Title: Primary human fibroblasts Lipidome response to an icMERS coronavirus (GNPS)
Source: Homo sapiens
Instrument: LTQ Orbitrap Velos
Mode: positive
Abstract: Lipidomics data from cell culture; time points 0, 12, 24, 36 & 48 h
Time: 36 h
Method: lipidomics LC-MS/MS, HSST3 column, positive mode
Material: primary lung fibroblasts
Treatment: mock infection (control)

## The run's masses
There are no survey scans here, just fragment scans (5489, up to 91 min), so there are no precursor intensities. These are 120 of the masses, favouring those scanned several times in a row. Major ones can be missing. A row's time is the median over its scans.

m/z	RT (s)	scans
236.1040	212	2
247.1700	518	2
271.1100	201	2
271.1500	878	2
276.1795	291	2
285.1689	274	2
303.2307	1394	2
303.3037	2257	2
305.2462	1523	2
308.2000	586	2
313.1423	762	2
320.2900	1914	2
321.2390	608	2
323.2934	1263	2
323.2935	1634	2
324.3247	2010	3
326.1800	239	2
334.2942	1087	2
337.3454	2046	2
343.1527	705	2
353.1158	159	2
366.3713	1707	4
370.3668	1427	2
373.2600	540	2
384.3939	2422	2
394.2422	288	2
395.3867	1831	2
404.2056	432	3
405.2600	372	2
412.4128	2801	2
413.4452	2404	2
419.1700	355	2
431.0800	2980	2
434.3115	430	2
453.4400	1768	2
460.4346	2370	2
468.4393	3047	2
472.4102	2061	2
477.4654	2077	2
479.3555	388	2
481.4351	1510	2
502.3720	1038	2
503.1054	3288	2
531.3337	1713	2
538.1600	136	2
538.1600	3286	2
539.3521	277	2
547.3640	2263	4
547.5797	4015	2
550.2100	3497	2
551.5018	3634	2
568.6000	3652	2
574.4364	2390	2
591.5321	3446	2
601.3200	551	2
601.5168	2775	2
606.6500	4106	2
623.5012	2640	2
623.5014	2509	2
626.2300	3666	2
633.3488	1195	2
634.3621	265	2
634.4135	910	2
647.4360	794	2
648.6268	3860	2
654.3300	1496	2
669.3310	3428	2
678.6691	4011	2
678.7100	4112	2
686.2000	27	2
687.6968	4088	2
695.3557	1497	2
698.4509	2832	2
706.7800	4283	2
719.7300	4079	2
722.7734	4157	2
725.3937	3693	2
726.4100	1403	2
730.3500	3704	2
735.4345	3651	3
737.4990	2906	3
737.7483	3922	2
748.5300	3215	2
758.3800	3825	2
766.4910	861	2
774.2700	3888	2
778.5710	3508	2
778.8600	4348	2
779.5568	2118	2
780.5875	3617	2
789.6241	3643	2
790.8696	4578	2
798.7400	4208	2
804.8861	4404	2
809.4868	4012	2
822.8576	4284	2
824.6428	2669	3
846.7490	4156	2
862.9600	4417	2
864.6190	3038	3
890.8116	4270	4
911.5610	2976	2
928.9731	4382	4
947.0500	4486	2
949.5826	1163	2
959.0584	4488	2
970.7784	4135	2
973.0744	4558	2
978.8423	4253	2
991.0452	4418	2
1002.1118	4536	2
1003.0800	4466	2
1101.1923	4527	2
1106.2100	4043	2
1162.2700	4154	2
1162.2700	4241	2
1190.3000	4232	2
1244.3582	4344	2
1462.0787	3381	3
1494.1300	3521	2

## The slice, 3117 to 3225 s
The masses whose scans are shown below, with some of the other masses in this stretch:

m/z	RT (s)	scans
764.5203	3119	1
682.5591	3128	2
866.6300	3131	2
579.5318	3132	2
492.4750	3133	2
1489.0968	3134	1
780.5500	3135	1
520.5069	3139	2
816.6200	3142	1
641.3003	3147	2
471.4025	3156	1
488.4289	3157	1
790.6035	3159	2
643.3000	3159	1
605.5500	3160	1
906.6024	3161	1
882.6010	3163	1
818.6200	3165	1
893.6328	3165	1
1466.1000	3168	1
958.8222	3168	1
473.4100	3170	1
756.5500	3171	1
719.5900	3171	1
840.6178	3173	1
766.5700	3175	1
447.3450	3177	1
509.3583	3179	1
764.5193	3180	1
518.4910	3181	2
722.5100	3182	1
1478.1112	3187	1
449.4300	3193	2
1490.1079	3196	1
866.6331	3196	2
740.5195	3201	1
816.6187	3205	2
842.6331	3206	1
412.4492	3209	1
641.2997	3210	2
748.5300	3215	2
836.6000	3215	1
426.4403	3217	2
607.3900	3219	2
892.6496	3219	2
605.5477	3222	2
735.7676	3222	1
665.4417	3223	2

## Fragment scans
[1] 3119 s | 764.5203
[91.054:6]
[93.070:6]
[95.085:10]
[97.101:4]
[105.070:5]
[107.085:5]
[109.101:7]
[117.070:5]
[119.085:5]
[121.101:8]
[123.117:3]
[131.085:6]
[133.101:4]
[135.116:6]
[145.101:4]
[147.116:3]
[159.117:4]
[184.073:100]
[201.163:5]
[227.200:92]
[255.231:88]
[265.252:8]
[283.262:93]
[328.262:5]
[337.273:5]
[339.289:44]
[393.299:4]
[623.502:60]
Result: Tentative composition C43H75NO8P+. Estimated probability 0.87. Likely class: Glycerophospholipids. A better scan would help confirm this.
Peak assignments:
  91.054 C7H7+
  93.070 C7H9+
  95.085 C7H11+
  105.070 C8H9+
  107.085 C8H11+
  109.101 C8H13+
  117.070 C9H9+
  119.085 C9H11+
  121.101 C9H13+
  131.085 C10H11+
  135.116 C10H15+
  184.073 C5H15NO4P+
  201.163 C15H21+
  227.200 C14H27O2+
  255.231 C16H31O2+
  265.252 C18H33O+
  283.262 C18H35O2+
  328.262 C22H34NO+
  337.273 C21H37O3+
  339.289 C21H39O3+
  623.502 C41H67O4+ (C2H8NO4P lost)

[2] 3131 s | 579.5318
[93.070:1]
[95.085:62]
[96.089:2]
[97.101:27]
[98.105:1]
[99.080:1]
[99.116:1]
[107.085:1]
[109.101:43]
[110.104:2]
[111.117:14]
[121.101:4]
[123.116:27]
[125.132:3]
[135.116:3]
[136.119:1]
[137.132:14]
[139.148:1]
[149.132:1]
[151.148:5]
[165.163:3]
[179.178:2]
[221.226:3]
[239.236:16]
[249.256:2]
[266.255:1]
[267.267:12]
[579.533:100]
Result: Tentative composition C37H71O4+.
Peak assignments:
  95.085 C7H11+
  97.101 C7H13+
  109.101 C8H13+
  111.117 C8H15+
  121.101 C9H13+
  123.116 C9H15+
  125.132 C9H17+
  135.116 C10H15+
  137.132 C10H17+
  151.148 C11H19+
  165.163 C12H21+
  221.226 C16H29+
  239.236 C16H31O+
  267.267 C18H35O+
  579.533 C37H71O4+ precursor

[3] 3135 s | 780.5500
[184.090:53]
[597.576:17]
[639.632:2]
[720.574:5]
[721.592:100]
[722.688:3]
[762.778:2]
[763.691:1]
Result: Tentative composition C44H79NO8P+. A better scan would help confirm this.

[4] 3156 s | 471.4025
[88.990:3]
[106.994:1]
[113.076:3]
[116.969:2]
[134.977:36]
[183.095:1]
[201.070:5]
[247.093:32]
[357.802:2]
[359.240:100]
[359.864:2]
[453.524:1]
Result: Tentative composition C28H55O5+. A better scan would help confirm this. Some main peaks are unassigned, so the spectrum may be mixed.

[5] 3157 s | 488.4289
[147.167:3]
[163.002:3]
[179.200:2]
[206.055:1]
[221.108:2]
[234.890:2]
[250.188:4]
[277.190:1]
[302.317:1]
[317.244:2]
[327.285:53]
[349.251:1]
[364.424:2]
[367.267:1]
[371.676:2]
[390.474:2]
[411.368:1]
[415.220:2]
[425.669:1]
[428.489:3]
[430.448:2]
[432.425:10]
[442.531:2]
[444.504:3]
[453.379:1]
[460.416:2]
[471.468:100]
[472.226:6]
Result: Tentative composition C28H58NO5+. Some main peaks are unassigned, so the spectrum may be mixed.

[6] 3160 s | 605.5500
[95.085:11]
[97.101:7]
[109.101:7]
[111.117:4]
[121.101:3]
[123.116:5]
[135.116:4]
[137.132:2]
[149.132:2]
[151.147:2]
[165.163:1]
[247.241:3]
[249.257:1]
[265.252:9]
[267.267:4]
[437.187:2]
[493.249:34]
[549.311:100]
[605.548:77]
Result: Tentative composition C39H73O4+. Some main peaks are unassigned, so the spectrum may be mixed.

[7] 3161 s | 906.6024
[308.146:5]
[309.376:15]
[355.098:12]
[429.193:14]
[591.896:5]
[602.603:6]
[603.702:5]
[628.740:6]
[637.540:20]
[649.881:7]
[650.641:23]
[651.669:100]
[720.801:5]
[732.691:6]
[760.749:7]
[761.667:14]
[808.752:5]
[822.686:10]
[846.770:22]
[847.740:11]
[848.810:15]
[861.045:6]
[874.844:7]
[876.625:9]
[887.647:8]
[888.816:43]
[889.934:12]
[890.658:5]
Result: Tentative composition C47H89NO13P+. Estimated probability 0.57.
Peak assignments:
  355.098 C9H24O12P+
  637.540 C39H73O6+
  650.641 C42H84NO3+

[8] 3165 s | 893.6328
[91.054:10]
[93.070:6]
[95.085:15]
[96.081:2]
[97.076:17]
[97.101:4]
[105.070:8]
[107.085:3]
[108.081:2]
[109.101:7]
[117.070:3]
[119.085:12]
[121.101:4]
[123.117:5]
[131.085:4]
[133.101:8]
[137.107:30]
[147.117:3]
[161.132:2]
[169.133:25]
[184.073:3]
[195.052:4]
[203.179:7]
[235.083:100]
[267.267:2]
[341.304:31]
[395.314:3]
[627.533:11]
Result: Small ions: 137.107 C8H13N2+, 133.101 C10H13+, 119.085 C9H11+, 109.101 C8H13+, 105.070 C8H9+, 97.076 C5H9N2+, 95.085 C7H11+, 93.070 C7H9+, 91.054 C7H7+.

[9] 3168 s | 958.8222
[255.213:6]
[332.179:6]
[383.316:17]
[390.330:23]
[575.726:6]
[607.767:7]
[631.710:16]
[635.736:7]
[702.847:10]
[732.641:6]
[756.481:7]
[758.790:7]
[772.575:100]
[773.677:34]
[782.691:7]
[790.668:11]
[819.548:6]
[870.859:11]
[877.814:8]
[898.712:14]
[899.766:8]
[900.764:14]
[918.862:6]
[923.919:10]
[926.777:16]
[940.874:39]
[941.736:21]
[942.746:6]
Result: Tentative composition C56H112NO10+. Another ion of the same compound would help confirm this. Some main peaks are unassigned, so the spectrum may be mixed.

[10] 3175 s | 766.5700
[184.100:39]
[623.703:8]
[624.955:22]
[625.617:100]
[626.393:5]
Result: Tentative composition C44H81NO7P+. Estimated probability 0.67. Likely class: Glycerophospholipids.
Peak assignments:
  625.617 C43H79NO+•

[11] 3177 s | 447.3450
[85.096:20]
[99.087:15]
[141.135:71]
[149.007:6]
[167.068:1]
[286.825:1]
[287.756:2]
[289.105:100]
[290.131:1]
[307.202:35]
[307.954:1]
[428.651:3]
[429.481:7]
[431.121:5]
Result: Tentative composition C28H47O4+. A better scan would help confirm this. Some main peaks are unassigned, so the spectrum may be mixed.

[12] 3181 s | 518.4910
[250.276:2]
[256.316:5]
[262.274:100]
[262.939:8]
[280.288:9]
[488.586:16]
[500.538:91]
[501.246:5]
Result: The ion is C34H64NO2+. A better scan would help confirm this. Some main peaks are unassigned, so the spectrum may be mixed.

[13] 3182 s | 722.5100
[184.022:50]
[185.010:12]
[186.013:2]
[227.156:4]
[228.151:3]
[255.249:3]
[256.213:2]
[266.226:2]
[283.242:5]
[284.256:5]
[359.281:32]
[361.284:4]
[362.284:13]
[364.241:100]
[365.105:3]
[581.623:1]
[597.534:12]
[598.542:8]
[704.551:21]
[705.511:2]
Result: Tentative composition C41H73NO7P+. Estimated probability 0.85. Likely class: Glycerophospholipids. A better scan would help confirm this.
Peak assignments:
  283.242 C21H31+
  284.256 C17H34NO2+
  359.281 C23H37NO2+•
  362.284 C26H36N+

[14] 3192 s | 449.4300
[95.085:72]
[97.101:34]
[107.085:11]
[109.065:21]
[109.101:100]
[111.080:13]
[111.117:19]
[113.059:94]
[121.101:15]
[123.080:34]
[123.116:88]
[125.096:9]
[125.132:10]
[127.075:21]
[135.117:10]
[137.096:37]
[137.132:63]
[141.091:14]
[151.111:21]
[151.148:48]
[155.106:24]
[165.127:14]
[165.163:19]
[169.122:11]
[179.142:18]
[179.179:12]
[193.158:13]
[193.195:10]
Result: Small ions: 165.163 C12H21+, 151.148 C11H19+, 137.132 C10H17+, 135.117 C10H15+, 125.132 C9H17+, 123.116 C9H15+, 121.101 C9H13+, 111.117 C8H15+, 109.101 C8H13+, 107.085 C8H11+, 97.101 C7H13+, 95.085 C7H11+.

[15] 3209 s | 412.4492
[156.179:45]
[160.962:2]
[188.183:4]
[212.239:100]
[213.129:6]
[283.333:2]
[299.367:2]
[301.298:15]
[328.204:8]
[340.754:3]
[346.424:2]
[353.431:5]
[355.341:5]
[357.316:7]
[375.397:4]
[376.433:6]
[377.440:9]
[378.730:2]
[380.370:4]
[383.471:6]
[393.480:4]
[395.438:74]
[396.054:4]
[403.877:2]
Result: The ion is C27H58NO+. A better scan would help confirm this. Some main peaks are unassigned, so the spectrum may be mixed.

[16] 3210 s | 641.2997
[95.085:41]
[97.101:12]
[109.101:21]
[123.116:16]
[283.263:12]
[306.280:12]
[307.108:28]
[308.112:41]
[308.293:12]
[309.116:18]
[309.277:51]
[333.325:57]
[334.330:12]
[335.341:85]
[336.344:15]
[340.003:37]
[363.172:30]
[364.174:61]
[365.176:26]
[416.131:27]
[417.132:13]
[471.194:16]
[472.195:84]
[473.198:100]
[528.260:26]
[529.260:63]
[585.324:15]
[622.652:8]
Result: Small ions: 123.116 C9H15+, 109.101 C8H13+, 97.101 C7H13+, 95.085 C7H11+.

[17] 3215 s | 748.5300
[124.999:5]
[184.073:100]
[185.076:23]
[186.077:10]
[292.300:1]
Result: Tentative composition C43H75NO7P+.
Peak assignments:
  124.999 C2H6O4P+
  184.073 C5H15NO4P+

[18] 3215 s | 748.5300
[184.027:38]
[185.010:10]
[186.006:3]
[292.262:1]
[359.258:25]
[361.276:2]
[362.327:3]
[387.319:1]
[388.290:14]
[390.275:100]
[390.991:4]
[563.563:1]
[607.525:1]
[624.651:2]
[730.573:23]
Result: Tentative composition C43H75NO7P+. Estimated probability 0.89. Likely class: Glycerophospholipids.
Peak assignments:
  184.027 C8H9O3P+•
  359.258 C23H35O3+
  390.275 C20H41NO4P+

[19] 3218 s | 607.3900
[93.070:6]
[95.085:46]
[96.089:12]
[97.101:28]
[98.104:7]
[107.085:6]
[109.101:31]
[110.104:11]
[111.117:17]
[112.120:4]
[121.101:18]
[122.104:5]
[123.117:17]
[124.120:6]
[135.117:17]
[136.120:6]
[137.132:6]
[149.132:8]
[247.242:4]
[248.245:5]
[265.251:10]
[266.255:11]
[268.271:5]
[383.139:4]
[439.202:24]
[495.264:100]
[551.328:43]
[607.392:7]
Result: Ion C38H56O4P+, likely [M+H]+ of C38H55O4P; structure open. Estimated probability 0.80.
Peak assignments:
  93.070 C7H9+
  95.085 C7H11+
  97.101 C7H13+
  107.085 C8H11+
  109.101 C8H13+
  111.117 C8H15+
  121.101 C9H13+
  123.117 C9H15+
  135.117 C10H15+
  137.132 C10H17+
  149.132 C11H17+
  247.242 C18H31+
  265.251 C18H33O+
  383.139 C22H24O4P+
  439.202 C26H32O4P+ (C12H24 lost)
  495.264 C30H40O4P+ (C8H16 lost)
  551.328 C34H48O4P+ (C4H8 lost)
  607.392 C38H56O4P+ precursor
Candidates for C38H55O4P [M+H]+, with the chance of each:
  CC(C)(C)c1ccc(OP(=O)(Oc2ccc(C(C)(C)C)cc2C(C)(C)C)Oc2ccc(C(C)(C)C)cc2C(C)(C)C)cc1 (in silico), p=15%
  (2-tert-butylphenyl) bis(2,4-ditert-butylphenyl) phosphate, CC(C)(C)c1ccc(OP(=O)(Oc2ccccc2C(C)(C)C)Oc2ccc(C(C)(C)C)cc2C(C)(C)C)c(C(C)(C)C)c1, p=6%
  none of these, p=79%

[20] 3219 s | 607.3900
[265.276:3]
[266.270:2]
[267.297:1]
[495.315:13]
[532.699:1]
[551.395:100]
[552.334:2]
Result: Tentative composition C38H56O4P+. A better scan would help confirm this. Some main peaks are unassigned, so the spectrum may be mixed.

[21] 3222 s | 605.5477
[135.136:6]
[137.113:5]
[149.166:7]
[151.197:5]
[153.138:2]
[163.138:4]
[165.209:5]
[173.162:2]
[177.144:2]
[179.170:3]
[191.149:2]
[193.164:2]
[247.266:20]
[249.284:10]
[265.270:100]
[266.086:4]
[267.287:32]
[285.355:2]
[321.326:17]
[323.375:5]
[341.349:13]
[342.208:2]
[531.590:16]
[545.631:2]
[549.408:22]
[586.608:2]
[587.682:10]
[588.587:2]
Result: The ion is C39H73O4+. A better scan would help confirm this.

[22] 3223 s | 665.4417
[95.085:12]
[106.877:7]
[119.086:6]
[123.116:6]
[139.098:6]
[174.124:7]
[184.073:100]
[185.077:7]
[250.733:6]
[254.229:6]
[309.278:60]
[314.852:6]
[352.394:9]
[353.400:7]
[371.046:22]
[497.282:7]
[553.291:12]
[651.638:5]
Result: Small ions: 123.116 C9H15+, 119.086 C9H11+, 95.085 C7H11+.

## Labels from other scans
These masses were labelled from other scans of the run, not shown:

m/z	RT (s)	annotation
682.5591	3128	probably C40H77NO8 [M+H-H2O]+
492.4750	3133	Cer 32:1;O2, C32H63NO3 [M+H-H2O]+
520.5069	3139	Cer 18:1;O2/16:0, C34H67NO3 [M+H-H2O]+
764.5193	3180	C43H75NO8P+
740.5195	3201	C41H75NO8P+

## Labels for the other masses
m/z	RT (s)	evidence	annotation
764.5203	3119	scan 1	tentatively C43H75NO8P+
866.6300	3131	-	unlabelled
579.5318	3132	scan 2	tentatively C37H71O4+
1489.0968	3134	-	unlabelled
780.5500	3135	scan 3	tentatively C44H79NO8P+
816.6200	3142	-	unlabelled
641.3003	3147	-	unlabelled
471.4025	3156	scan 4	tentatively C28H55O5+ (the spectrum may be mixed)
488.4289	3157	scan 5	tentatively C28H58NO5+ (the spectrum may be mixed)
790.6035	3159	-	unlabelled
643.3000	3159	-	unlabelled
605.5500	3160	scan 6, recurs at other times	tentatively C39H73O4+ (the spectrum may be mixed) (perhaps background, or a peak's tail)
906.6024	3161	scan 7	tentatively C47H89NO13P+
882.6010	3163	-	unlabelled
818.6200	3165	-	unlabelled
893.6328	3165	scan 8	unlabelled
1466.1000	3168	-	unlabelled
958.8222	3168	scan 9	tentatively C56H112NO10+ (the spectrum may be mixed)
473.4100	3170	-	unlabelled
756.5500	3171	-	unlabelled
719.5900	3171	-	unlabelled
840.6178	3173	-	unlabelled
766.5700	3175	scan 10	tentatively C44H81NO7P+
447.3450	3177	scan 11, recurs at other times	tentatively C28H47O4+ (the spectrum may be mixed) (perhaps background, or a peak's tail)
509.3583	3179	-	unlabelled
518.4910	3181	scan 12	probably C34H64NO2+ (the spectrum may be mixed)
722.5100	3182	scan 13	tentatively C41H73NO7P+
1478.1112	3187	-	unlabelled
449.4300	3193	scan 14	unlabelled
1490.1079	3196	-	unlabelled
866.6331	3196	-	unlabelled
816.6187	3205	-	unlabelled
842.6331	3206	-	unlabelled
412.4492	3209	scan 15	probably C27H58NO+ (the spectrum may be mixed)
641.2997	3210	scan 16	unlabelled
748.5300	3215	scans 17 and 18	tentatively C43H75NO7P+
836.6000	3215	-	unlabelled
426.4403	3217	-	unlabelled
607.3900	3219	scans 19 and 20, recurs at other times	probably C38H55O4P [M+H]+ (perhaps background, or a peak's tail)
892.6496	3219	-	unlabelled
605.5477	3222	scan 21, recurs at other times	probably C39H73O4+ (perhaps background, or a peak's tail)
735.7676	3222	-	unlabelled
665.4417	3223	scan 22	unlabelled